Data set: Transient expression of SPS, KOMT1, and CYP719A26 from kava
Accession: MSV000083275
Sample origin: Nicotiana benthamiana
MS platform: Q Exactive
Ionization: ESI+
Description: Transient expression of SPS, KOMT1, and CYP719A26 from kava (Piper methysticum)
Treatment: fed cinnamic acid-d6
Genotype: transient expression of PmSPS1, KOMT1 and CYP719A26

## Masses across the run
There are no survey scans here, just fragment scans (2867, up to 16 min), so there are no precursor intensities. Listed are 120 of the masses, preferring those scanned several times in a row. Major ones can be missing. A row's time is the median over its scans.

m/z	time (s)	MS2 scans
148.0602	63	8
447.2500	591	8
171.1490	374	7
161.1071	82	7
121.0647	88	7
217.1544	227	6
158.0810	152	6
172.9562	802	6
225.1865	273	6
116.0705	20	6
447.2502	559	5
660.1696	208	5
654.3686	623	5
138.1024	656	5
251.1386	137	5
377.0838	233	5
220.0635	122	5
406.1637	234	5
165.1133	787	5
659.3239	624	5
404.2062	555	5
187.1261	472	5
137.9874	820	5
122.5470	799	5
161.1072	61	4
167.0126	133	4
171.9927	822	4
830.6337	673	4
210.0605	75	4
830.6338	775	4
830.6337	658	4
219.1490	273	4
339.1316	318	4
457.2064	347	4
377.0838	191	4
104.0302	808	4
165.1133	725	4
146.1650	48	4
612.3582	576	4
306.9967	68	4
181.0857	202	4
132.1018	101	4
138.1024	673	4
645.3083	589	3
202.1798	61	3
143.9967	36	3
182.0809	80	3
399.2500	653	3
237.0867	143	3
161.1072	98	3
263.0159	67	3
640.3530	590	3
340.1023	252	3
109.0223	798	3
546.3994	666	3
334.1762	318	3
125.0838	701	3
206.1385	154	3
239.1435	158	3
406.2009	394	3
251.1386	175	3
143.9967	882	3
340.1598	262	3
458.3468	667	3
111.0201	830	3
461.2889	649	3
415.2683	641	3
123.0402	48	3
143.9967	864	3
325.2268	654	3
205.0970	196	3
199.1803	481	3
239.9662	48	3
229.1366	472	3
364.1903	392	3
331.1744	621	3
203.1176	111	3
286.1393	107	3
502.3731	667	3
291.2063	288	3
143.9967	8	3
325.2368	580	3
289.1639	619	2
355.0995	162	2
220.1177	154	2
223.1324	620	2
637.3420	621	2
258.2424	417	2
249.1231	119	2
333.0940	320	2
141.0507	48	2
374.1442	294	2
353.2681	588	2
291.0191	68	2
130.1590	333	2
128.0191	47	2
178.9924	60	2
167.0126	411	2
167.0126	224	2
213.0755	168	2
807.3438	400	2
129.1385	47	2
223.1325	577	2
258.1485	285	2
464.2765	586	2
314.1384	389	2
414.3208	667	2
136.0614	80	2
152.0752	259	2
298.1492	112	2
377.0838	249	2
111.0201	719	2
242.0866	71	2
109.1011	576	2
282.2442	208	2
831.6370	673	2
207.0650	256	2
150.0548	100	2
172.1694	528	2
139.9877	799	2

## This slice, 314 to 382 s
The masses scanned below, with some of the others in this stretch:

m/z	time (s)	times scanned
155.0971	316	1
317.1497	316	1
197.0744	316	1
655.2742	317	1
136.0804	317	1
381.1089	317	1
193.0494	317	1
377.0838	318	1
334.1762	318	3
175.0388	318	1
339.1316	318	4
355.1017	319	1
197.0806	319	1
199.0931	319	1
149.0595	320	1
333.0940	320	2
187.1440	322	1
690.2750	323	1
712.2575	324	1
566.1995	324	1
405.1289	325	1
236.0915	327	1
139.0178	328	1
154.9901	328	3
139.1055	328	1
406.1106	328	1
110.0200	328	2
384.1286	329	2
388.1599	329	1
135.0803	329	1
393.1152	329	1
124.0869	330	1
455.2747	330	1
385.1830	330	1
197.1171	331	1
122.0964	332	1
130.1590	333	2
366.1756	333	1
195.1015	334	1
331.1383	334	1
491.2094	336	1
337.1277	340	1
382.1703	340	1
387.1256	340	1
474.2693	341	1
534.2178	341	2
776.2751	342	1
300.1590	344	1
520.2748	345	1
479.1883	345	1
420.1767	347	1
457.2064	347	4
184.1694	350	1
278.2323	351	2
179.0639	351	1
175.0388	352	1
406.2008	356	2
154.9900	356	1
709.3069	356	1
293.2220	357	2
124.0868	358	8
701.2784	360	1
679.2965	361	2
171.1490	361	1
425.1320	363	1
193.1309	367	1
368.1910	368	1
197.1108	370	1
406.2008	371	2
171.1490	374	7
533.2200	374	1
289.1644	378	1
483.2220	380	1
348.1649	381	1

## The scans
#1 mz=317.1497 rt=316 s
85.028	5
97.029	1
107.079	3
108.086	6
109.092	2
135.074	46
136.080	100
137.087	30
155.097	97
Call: Precursor loses C6H10O5 to 155.097. Small ions: 85.028 C4H5O2+.

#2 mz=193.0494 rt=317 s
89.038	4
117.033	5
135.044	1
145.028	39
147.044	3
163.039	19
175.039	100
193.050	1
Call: [M+H]+ of C10H8O4; best candidate, uncertain: Methylenedioxycinnamic acid, O=C(O)C=Cc1ccc2c(c1)OCO2. Confidence 0.62.
Chance of each structure for C10H8O4 [M+H]+:
Methylenedioxycinnamic acid, O=C(O)C=Cc1ccc2c(c1)OCO2, p=0.62
2-(1,3-benzodioxin-4-ylidene)acetic acid, O=C(O)C=C1OCOc2ccccc21, p=0.06
not listed, p=0.32
Peaks:
m/z 117.033 C8H5O+
m/z 145.028 C9H5O2+
m/z 163.039 C9H7O3+
m/z 175.039 C10H7O3+
m/z 193.050 precursor

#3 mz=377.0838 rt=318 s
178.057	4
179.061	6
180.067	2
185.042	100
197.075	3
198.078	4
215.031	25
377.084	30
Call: Tentatively Scopolin, COc1cc2ccc(=O)oc2cc1OC1OC(CO)C(O)C(O)C1O or a related isomer (C16H18O9, [M+Na]+). Confidence 0.57.
Chance of each structure for C16H18O9 [M+Na]+:
Scopolin, COc1cc2ccc(=O)oc2cc1OC1OC(CO)C(O)C(O)C1O, p=0.16
COc1cc(=O)c2c(OC3OC(CO)C(O)C(O)C3O)cccc2o1, p=0.04
not listed, p=0.80
Peaks:
m/z 185.042 C6H10NaO5+
m/z 215.031 C10H8NaO4+
m/z 377.084 precursor

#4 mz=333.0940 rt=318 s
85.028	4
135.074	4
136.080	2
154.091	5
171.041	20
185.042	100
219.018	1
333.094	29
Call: Tentatively 1-O-trans-cinnamoyl-beta-D-glucopyranose, O=C(C=Cc1ccccc1)OC1OC(CO)C(O)C(O)C1O or a related isomer (C15H18O7, [M+Na]+). Confidence 0.57.
Peaks:
m/z 171.041 C9H8NaO2+
m/z 185.042 C6H10NaO5+
m/z 333.094 precursor

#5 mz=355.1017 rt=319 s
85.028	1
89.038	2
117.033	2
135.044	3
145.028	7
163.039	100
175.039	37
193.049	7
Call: Appears at about the same time as scan 3, and the two masses fit one molecule, C16H18O9, as [M+Na]+ there and [M+H]+ here. Going by this scan only: [M+H]+ of C16H18O9. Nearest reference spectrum Chlorogenic Acid, OC(=O)C1(O)CC(O)C(O)C(OC(=O)C=Cc2ccc(O)c(O)c2)C1; the fit is partial, so an isomer is as likely. Alternative with the same formula: Cryptochlorogenic acid (O=C(C=Cc1ccc(O)c(O)c1)OC1C(O)CC(O)(C(=O)O)CC1O).
Peaks:
m/z 89.038 C7H5+
m/z 117.033 C8H5O+
m/z 135.044 C8H7O2+
m/z 145.028 C9H5O2+
m/z 163.039 C9H7O3+

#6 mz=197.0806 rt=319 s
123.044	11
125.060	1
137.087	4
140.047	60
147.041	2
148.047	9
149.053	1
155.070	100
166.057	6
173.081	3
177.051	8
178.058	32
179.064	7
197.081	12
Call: Tentatively 3',5'-Dimethoxy-4'-hydroxyacetophenone, COc1cc(C(C)=O)cc(OC)c1O or a related isomer (C10H12O4, [M+H]+). Confidence 0.57.
Chance of each structure for C10H12O4 [M+H]+:
3',5'-Dimethoxy-4'-hydroxyacetophenone, COc1cc(C(C)=O)cc(OC)c1O, p=0.26
1-(3-hydroxy-4,5-dimethoxyphenyl)ethanone, COc1cc(C(C)=O)cc(O)c1OC, p=0.03
not listed, p=0.71
Peaks:
m/z 123.044 C7H7O2+
m/z 140.047 C7H8O3+•
m/z 155.070 C8H11O3+
m/z 197.081 precursor

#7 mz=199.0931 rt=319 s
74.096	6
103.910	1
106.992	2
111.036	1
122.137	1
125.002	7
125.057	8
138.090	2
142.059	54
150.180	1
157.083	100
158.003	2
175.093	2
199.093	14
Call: Precursor loses C2H2O to 157.083.

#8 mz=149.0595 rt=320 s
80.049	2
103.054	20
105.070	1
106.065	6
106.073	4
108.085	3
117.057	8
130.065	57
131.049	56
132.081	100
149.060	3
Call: Likely Cinnamic acid, O=C(O)C=Cc1ccccc1 (C9H8O2, [M+H]+). Some main peaks are unassigned, so the spectrum may be mixed.

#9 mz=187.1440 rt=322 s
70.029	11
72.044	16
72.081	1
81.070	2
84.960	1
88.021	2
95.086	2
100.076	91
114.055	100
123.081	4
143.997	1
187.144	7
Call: Likely N,N-diethylmorpholine-4-carboxamide, CCN(CC)C(=O)N1CCOCC1 (C9H18N2O2, [M+H]+). Confidence 0.77.
Chance of each structure for C9H18N2O2 [M+H]+:
N,N-diethylmorpholine-4-carboxamide, CCN(CC)C(=O)N1CCOCC1, p=0.77
not listed, p=0.23
Peaks:
m/z 70.029 C3H4NO+
m/z 72.044 C3H6NO+
m/z 100.076 C5H10NO+ methylene-morpholinium
m/z 114.055 C5H8NO2+
m/z 123.081 C8H11O+
m/z 187.144 precursor

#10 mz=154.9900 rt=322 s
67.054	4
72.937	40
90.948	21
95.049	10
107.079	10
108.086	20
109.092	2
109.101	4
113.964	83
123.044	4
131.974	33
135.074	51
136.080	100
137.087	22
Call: Likely iron adduct ion: FeC4H7N2O+. Confidence 0.94.

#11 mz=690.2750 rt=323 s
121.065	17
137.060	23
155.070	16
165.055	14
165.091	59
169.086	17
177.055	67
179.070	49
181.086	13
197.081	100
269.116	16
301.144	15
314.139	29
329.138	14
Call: Ion formula probably C34H44NO14+. Confidence 0.59.
Peaks:
m/z 121.065 C8H9O+
m/z 137.060 C8H9O2+
m/z 155.070 C8H11O3+
m/z 165.055 C9H9O3+
m/z 165.091 C10H13O2+
m/z 169.086 C9H13O3+
m/z 177.055 C10H9O3+
m/z 179.070 C10H11O3+
m/z 181.086 C10H13O3+
m/z 197.081 C10H13O4+
m/z 269.116 C17H17O3+
m/z 301.144 C18H21O4+
m/z 329.138 C19H21O5+

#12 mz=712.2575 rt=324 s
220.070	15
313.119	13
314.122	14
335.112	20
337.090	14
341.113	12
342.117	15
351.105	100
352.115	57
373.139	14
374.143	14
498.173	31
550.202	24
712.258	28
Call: C34H43NNaO14+; most likely C34H43NO14 as [M+Na]+. No structure assigned. A better scan would help confirm this. Confidence 0.80.
Peaks:
m/z 220.070 C10H13NaO4+•
m/z 313.119 C20H18NaO2+
m/z 314.122 C14H20NO7+
m/z 335.112 C17H19O7+
m/z 337.090 C14H18NaO8+
m/z 351.105 C15H20NaO8+
m/z 352.115 C18H19NNaO5+
m/z 374.143 C16H24NO9+
m/z 498.173 C24H29NNaO9+
m/z 550.202 C25H35NaO12+•
m/z 712.258 precursor

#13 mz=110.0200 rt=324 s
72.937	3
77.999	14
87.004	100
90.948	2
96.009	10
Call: Likely inorganic or metal-containing ion. A better scan would help confirm this. Confidence 0.90.

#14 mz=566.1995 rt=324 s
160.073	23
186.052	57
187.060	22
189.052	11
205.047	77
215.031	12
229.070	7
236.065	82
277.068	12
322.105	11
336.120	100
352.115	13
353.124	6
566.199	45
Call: C28H33NNaO10+; most likely C28H33NO10 as [M+Na]+. No structure assigned. Confidence 0.87.
Peaks:
m/z 160.073 C8H11NNaO+
m/z 186.052 C9H9NNaO2+
m/z 187.060 C8H11O5+
m/z 189.052 C9H10NaO3+
m/z 205.047 C9H10NaO4+
m/z 215.031 C10H8NaO4+
m/z 229.070 C10H13O6+
m/z 236.065 C10H13NaO5+•
m/z 277.068 C12H14NaO6+
m/z 322.105 C17H17NNaO4+
m/z 336.120 C18H19NNaO4+
m/z 352.115 C18H19NNaO5+
m/z 566.199 precursor

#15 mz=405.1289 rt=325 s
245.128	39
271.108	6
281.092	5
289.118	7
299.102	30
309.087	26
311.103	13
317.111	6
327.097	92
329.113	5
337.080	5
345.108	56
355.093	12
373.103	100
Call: C19H21N2O8+; most likely C19H20N2O8 as [M+H]+. No structure assigned. Confidence 0.86.
Peaks:
m/z 245.128 C14H17N2O2+
m/z 271.108 C15H15N2O3+
m/z 281.092 C16H13N2O3+
m/z 289.118 C15H17N2O4+
m/z 299.102 C16H15N2O4+
m/z 309.087 C17H13N2O4+
m/z 311.103 C17H15N2O4+
m/z 327.097 C17H15N2O5+
m/z 329.113 C17H17N2O5+
m/z 345.108 C17H17N2O6+
m/z 373.103 C18H17N2O7+

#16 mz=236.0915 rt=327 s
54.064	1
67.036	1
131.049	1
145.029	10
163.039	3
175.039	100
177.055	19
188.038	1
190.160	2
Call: Ion formula C12H14NO4+; adduct and structure open. Confidence 0.98.
Peaks:
m/z 145.029 C9H5O2+
m/z 175.039 C10H7O3+
m/z 177.055 C10H9O3+

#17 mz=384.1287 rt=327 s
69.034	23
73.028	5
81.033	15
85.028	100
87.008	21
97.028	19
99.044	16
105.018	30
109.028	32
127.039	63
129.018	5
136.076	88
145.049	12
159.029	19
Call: Ion formula C17H22NO9+; adduct and structure open. Confidence 0.97.
Peaks:
m/z 69.034 C4H5O+
m/z 73.028 C3H5O2+
m/z 81.033 C5H5O+
m/z 85.028 C4H5O2+
m/z 87.008 C3H3O3+
m/z 97.028 C5H5O2+
m/z 99.044 C5H7O2+
m/z 105.018 C3H5O4+
m/z 109.028 C6H5O2+
m/z 127.039 C6H7O3+
m/z 129.018 C5H5O4+
m/z 136.076 C8H10NO+
m/z 145.049 C6H9O4+
m/z 159.029 C6H7O5+

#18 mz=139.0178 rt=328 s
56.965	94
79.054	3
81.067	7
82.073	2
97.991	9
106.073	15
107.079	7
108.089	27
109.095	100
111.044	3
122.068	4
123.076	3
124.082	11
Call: Likely calcium adduct ion: CaC4H7N2O+. A better scan would help confirm this. Confidence 0.90.

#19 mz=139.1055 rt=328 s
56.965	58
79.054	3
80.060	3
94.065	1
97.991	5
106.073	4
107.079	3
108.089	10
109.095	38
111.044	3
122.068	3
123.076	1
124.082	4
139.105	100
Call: Precursor loses CH2O to 109.095.

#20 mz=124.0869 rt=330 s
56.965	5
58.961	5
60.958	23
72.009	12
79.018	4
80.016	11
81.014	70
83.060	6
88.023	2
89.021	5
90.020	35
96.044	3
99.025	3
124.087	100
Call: Small ions: 83.060 C4H7N2+.

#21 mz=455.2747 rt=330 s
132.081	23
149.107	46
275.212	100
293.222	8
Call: C23H39N2O7+; most likely C23H38N2O7 as [M+H]+. No structure assigned. Confidence 0.80.
Peaks:
m/z 132.081 C9H10N+
m/z 149.107 C9H13N2+
m/z 275.212 C17H27N2O+
m/z 293.222 C17H29N2O2+

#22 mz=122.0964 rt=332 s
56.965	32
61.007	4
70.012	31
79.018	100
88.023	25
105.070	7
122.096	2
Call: Ion formula probably C8H12N+. The call may need more than this one scan. Some main peaks are unassigned, so the spectrum may be mixed.

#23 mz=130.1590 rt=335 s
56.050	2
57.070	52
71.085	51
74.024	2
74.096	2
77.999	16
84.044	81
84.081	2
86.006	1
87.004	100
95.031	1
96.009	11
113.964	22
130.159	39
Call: Ion formula C8H20N+; adduct and structure open. Some main peaks are unassigned, so the spectrum may be mixed.

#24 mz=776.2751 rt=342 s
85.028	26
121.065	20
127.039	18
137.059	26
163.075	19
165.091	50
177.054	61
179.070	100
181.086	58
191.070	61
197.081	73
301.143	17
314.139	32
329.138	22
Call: Ion formula probably C37H46NO17+. Confidence 0.78.
Peaks:
m/z 85.028 C4H5O2+
m/z 121.065 C8H9O+
m/z 127.039 C6H7O3+
m/z 137.059 C8H9O2+
m/z 163.075 C10H11O2+
m/z 165.091 C10H13O2+
m/z 177.054 C10H9O3+
m/z 179.070 C10H11O3+
m/z 181.086 C10H13O3+
m/z 191.070 C11H11O3+
m/z 197.081 C10H13O4+
m/z 301.143 C18H21O4+
m/z 314.139 C18H20NO4+
m/z 329.138 C19H21O5+

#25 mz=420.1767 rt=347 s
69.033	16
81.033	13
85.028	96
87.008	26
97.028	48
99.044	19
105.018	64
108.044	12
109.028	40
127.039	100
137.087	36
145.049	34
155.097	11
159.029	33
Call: Small ions: 159.029 C6H7O5+, 145.049 C6H9O4+, 127.039 C6H7O3+, 109.028 C6H5O2+, 108.044 C6H6NO+, 105.018 C3H5O4+, 99.044 C5H7O2+, 97.028 C5H5O2+, 87.008 C3H3O3+, 85.028 C4H5O2+, 81.033 C5H5O+, 69.033 C4H5O+. Ranked ion formulas (unconfirmed): C20H26N3O7+, score 0.10.

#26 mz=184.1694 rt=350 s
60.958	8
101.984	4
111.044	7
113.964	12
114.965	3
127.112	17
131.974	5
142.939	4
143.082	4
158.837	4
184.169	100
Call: Ion formula probably C11H22NO+.

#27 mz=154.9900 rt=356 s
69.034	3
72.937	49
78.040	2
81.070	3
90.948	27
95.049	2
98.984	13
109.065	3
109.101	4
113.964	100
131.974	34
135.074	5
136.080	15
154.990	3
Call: Likely inorganic or metal-containing ion. Confidence 0.80.

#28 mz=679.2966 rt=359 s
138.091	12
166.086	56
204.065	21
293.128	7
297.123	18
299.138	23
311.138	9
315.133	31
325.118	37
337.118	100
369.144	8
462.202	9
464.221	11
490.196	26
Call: [M+H]+ of C35H42N4O10; best candidate, uncertain: Hv-NCC-1, COC(=O)C1C(=O)c2c([nH]c(Cc3[nH]c(C=O)c(C)c3CCO)c2C)C1c1[nH]c(CC2NC(=O)C(C(O)CO)=C2C)c(C)c1CCC(=O)O. Confidence 0.56.
Chance of each structure for C35H42N4O10 [M+H]+:
Hv-NCC-1, COC(=O)C1C(=O)c2c([nH]c(Cc3[nH]c(C=O)c(C)c3CCO)c2C)C1c1[nH]c(CC2NC(=O)C(C(O)CO)=C2C)c(C)c1CCC(=O)O, p=0.56
not listed, p=0.44
Peaks:
m/z 138.091 C8H12NO+
m/z 166.086 C9H12NO2+
m/z 204.065 C11H10NO3+
m/z 293.128 C18H17N2O2+
m/z 297.123 C17H17N2O3+
m/z 299.138 C17H19N2O3+
m/z 311.138 C18H19N2O3+
m/z 315.133 C17H19N2O4+
m/z 325.118 C18H17N2O4+
m/z 337.118 C19H17N2O4+
m/z 369.144 C20H21N2O5+
m/z 462.202 C26H28N3O5+
m/z 464.221 C31H30NO3+
m/z 490.196 C27H28N3O6+

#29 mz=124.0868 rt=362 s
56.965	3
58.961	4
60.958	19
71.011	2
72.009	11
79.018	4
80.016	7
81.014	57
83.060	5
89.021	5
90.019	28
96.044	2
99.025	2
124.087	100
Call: Ion formula probably C6H10N3+.

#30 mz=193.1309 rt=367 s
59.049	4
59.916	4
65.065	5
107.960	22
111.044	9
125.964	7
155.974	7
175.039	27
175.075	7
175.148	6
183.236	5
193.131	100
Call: Ion formula C9H18N2NaO+; adduct and structure open. Another ion of the same compound would help confirm this.

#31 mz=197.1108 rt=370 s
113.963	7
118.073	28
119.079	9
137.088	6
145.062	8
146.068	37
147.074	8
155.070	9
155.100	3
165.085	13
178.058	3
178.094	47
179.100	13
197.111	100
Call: Precursor loses CH4O to 165.085.

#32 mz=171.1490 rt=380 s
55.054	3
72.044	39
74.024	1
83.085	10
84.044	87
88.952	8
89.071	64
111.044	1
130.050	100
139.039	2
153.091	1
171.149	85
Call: C9H19N2O+; most likely C9H18N2O as [M+H]+. No structure assigned. Confidence 0.78.
Peaks:
m/z 72.044 C3H6NO+
m/z 83.085 C6H11+
m/z 84.044 C4H6NO+
m/z 89.071 C3H9N2O+
m/z 171.149 precursor

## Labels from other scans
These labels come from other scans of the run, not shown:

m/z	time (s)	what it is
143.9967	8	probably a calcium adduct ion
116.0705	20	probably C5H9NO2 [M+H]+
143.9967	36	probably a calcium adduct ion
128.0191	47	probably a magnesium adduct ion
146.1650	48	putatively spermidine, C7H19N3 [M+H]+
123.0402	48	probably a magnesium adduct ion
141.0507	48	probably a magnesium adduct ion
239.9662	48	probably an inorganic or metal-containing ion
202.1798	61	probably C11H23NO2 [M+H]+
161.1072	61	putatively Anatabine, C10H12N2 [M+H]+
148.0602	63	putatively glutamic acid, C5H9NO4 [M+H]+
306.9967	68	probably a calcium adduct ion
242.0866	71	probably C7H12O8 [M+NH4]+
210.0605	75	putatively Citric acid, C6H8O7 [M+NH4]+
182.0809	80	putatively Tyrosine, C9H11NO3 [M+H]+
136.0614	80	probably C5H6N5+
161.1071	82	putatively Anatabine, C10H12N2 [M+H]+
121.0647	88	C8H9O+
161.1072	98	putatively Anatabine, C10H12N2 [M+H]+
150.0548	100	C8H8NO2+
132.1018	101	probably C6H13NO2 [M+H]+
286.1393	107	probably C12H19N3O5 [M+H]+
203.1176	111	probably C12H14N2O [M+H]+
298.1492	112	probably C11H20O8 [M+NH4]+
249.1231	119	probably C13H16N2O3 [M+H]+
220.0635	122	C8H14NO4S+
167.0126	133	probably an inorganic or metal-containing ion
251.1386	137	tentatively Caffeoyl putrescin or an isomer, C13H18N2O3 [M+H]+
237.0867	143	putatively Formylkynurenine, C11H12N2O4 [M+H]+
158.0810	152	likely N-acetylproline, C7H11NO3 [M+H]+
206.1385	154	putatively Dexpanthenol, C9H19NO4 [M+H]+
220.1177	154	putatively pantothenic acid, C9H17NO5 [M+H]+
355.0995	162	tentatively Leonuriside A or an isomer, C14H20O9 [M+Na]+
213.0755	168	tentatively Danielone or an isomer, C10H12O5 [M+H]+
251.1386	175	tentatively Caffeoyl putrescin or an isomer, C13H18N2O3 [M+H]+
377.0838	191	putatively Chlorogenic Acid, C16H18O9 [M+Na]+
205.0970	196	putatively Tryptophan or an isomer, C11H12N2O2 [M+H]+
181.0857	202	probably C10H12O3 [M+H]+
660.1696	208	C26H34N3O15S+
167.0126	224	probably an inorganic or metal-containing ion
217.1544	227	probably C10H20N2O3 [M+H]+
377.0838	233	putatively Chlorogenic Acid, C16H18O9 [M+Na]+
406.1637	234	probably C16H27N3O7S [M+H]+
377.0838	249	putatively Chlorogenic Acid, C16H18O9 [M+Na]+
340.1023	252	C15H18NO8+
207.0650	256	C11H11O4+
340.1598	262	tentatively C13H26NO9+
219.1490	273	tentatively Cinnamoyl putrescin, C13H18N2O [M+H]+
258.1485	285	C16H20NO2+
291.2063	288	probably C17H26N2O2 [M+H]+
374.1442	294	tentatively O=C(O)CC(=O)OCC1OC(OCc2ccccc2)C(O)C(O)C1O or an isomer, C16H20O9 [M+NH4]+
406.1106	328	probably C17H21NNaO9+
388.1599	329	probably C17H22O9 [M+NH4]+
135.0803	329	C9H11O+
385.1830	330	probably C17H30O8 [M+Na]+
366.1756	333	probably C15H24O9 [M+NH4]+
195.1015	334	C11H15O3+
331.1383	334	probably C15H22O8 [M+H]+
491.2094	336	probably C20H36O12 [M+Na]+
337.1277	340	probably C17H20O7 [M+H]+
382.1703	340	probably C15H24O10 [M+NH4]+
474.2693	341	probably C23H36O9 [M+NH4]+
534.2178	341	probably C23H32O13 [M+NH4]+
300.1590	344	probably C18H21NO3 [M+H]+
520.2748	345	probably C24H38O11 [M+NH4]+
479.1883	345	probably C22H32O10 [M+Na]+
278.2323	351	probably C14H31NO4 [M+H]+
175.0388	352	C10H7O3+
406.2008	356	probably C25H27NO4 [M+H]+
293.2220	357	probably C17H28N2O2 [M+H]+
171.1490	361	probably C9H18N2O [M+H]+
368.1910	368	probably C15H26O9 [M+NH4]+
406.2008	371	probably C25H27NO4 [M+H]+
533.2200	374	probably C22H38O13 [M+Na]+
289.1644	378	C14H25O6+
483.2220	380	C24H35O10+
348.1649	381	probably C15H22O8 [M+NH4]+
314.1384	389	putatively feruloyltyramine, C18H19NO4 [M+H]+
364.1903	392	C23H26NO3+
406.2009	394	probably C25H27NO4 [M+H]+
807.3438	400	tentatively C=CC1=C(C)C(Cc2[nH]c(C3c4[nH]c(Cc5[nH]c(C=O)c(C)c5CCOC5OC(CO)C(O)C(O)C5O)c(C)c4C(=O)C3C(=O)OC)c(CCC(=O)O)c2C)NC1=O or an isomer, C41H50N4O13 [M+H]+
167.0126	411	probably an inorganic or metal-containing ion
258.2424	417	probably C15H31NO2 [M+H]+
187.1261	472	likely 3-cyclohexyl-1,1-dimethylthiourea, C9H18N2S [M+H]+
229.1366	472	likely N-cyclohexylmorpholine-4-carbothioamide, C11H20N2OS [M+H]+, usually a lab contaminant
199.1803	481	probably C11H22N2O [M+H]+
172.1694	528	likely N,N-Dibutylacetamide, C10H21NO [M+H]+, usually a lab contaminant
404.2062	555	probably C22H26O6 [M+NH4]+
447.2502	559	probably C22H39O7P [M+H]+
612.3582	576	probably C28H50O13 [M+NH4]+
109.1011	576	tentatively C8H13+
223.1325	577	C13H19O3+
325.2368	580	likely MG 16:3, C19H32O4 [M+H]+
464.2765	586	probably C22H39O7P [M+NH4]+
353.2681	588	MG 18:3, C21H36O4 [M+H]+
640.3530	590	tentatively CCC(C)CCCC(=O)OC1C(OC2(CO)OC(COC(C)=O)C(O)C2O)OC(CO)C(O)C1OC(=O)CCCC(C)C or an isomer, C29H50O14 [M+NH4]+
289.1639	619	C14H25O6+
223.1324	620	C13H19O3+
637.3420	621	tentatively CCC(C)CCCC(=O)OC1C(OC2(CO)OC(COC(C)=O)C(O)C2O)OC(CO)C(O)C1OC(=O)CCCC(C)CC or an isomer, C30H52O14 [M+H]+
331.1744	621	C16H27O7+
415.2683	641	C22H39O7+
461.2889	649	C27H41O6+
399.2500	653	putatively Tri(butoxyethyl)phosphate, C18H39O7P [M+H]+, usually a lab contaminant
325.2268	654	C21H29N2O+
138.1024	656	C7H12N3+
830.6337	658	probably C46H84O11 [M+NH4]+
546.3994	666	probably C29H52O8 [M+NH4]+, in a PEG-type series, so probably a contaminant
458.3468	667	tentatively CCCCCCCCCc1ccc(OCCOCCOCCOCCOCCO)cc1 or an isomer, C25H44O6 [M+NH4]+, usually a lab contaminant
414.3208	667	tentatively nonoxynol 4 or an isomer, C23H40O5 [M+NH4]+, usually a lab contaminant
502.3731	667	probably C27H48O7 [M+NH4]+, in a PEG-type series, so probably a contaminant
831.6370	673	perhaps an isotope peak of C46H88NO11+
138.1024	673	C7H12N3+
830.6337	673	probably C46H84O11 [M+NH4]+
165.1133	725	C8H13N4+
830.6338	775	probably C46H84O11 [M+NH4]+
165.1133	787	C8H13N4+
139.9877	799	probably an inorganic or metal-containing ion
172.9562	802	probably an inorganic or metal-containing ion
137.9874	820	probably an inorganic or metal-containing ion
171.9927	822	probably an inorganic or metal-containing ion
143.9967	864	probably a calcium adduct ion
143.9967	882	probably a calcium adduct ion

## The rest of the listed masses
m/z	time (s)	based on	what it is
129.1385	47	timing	probably [M+H-NH3]+ of the molecule that gives 146.1650 (putatively spermidine)
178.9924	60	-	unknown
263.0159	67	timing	probably [M+K]+ of the molecule that gives 242.0866 (C7H12O8)
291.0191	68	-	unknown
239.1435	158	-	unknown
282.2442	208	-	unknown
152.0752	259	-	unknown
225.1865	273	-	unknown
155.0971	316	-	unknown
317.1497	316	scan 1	unknown
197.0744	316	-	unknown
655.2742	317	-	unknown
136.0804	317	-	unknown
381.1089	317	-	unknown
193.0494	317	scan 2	tentatively Methylenedioxycinnamic acid, C10H8O4 [M+H]+
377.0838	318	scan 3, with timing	tentatively Scopolin or an isomer, C16H18O9 [M+Na]+, though it may just be [M+Na]+ of the molecule that gives 355.1017 (tentatively Chlorogenic Acid or an isomer)
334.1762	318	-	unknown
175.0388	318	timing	probably [M+H-H2O]+ of the molecule that gives 193.0494 (tentatively Methylenedioxycinnamic acid)
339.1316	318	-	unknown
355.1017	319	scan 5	tentatively Chlorogenic Acid or an isomer, C16H18O9 [M+H]+
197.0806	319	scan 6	tentatively 3',5'-Dimethoxy-4'-hydroxyacetophenone or an isomer, C10H12O4 [M+H]+
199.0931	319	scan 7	unknown
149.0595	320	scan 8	likely Cinnamic acid, C9H8O2 [M+H]+ (the spectrum may be mixed)
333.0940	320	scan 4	tentatively 1-O-trans-cinnamoyl-beta-D-glucopyranose or an isomer, C15H18O7 [M+Na]+
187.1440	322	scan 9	likely N,N-diethylmorpholine-4-carboxamide, C9H18N2O2 [M+H]+, usually a lab contaminant
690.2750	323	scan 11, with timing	probably [M+H]+ of the molecule that gives 712.2575 (C34H43NO14)
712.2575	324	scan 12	probably C34H43NO14 [M+Na]+
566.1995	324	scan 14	probably C28H33NO10 [M+Na]+
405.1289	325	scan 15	probably C19H20N2O8 [M+H]+
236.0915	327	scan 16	C12H14NO4+
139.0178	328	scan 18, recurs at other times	probably a calcium adduct ion (perhaps background, or a peak's tail)
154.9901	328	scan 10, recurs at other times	probably an iron adduct ion (perhaps background, or a peak's tail)
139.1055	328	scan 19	unknown
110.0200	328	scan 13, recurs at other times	probably an inorganic or metal-containing ion (perhaps background, or a peak's tail)
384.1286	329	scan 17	C17H22NO9+
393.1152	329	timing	probably [M+Na]+ of the molecule that gives 388.1599 (C17H22O9)
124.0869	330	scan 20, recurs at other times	unknown (perhaps background, or a peak's tail)
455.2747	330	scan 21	probably C23H38N2O7 [M+H]+
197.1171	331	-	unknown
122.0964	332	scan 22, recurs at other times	tentatively C8H12N+ (the spectrum may be mixed) (perhaps background, or a peak's tail)
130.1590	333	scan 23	probably C8H20N+ (the spectrum may be mixed)
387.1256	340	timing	probably [M+Na]+ of the molecule that gives 382.1703 (C15H24O10)
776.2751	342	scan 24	tentatively C37H46NO17+
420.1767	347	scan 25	unknown
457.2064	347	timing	probably [M+H]+ of the molecule that gives 479.1883 (C22H32O10)
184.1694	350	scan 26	tentatively C11H22NO+
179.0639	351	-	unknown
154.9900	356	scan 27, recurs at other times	probably an inorganic or metal-containing ion (perhaps background, or a peak's tail)
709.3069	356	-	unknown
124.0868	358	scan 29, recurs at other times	tentatively C6H10N3+ (perhaps background, or a peak's tail)
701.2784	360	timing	probably [M+Na]+ of the molecule that gives 679.2965 (tentatively Hv-NCC-1)
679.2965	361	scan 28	tentatively Hv-NCC-1, C35H42N4O10 [M+H]+
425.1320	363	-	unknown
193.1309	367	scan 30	probably C9H18N2NaO+
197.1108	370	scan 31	unknown
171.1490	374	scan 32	probably C9H18N2O [M+H]+
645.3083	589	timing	probably [M+Na]+ of the molecule that gives 640.3530 (C29H50O14)
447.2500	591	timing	probably [M+H]+ of the molecule that gives 464.2765 (C22H39O7P)
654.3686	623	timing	probably [M+NH4]+ of the molecule that gives 637.3420 (C30H52O14)
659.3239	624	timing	probably [M+Na]+ of the molecule that gives 637.3420 (C30H52O14)
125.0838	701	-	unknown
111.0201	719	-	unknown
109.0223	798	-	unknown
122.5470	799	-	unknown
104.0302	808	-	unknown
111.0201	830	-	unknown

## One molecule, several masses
- At 48 s, 2 masses probably come from one molecule, putatively spermidine (C7H19N3): 146.1650 [M+H]+ and 129.1385 [M+H-NH3]+.
- At 71 s, 2 masses probably come from one molecule, C7H12O8: 242.0866 [M+NH4]+ and 263.0159 [M+K]+.
- At 317 s, 2 masses probably come from one molecule, tentatively Methylenedioxycinnamic acid (C10H8O4): 193.0494 [M+H]+ and 175.0388 [M+H-H2O]+.
- At 324 s, 2 masses probably come from one molecule, C34H43NO14: 712.2575 [M+Na]+ and 690.2750 [M+H]+.
- At 329 s, 2 masses probably come from one molecule, C17H22O9: 388.1599 [M+NH4]+ and 393.1152 [M+Na]+.
- At 340 s, 2 masses probably come from one molecule, C15H24O10: 382.1703 [M+NH4]+ and 387.1256 [M+Na]+.
- At 345 s, 2 masses probably come from one molecule, C22H32O10: 479.1883 [M+Na]+ and 457.2064 [M+H]+.
- At 361 s, 2 masses probably come from one molecule, tentatively Hv-NCC-1 (C35H42N4O10): 679.2965 [M+H]+ and 701.2784 [M+Na]+.
- At 586 s, 2 masses probably come from one molecule, C22H39O7P: 464.2765 [M+NH4]+ and 447.2500 [M+H]+.
- At 590 s, 2 masses probably come from one molecule, tentatively CCC(C)CCCC(=O)OC1C(OC2(CO)OC(COC(C)=O)C(O)C2O)OC(CO)C(O)C1OC(=O)CCCC(C)C or an isomer (C29H50O14): 640.3530 [M+NH4]+ and 645.3083 [M+Na]+.
- At 621 s, 3 masses probably come from one molecule, tentatively CCC(C)CCCC(=O)OC1C(OC2(CO)OC(COC(C)=O)C(O)C2O)OC(CO)C(O)C1OC(=O)CCCC(C)CC or an isomer (C30H52O14): 637.3420 [M+H]+, 659.3239 [M+Na]+ and 654.3686 [M+NH4]+.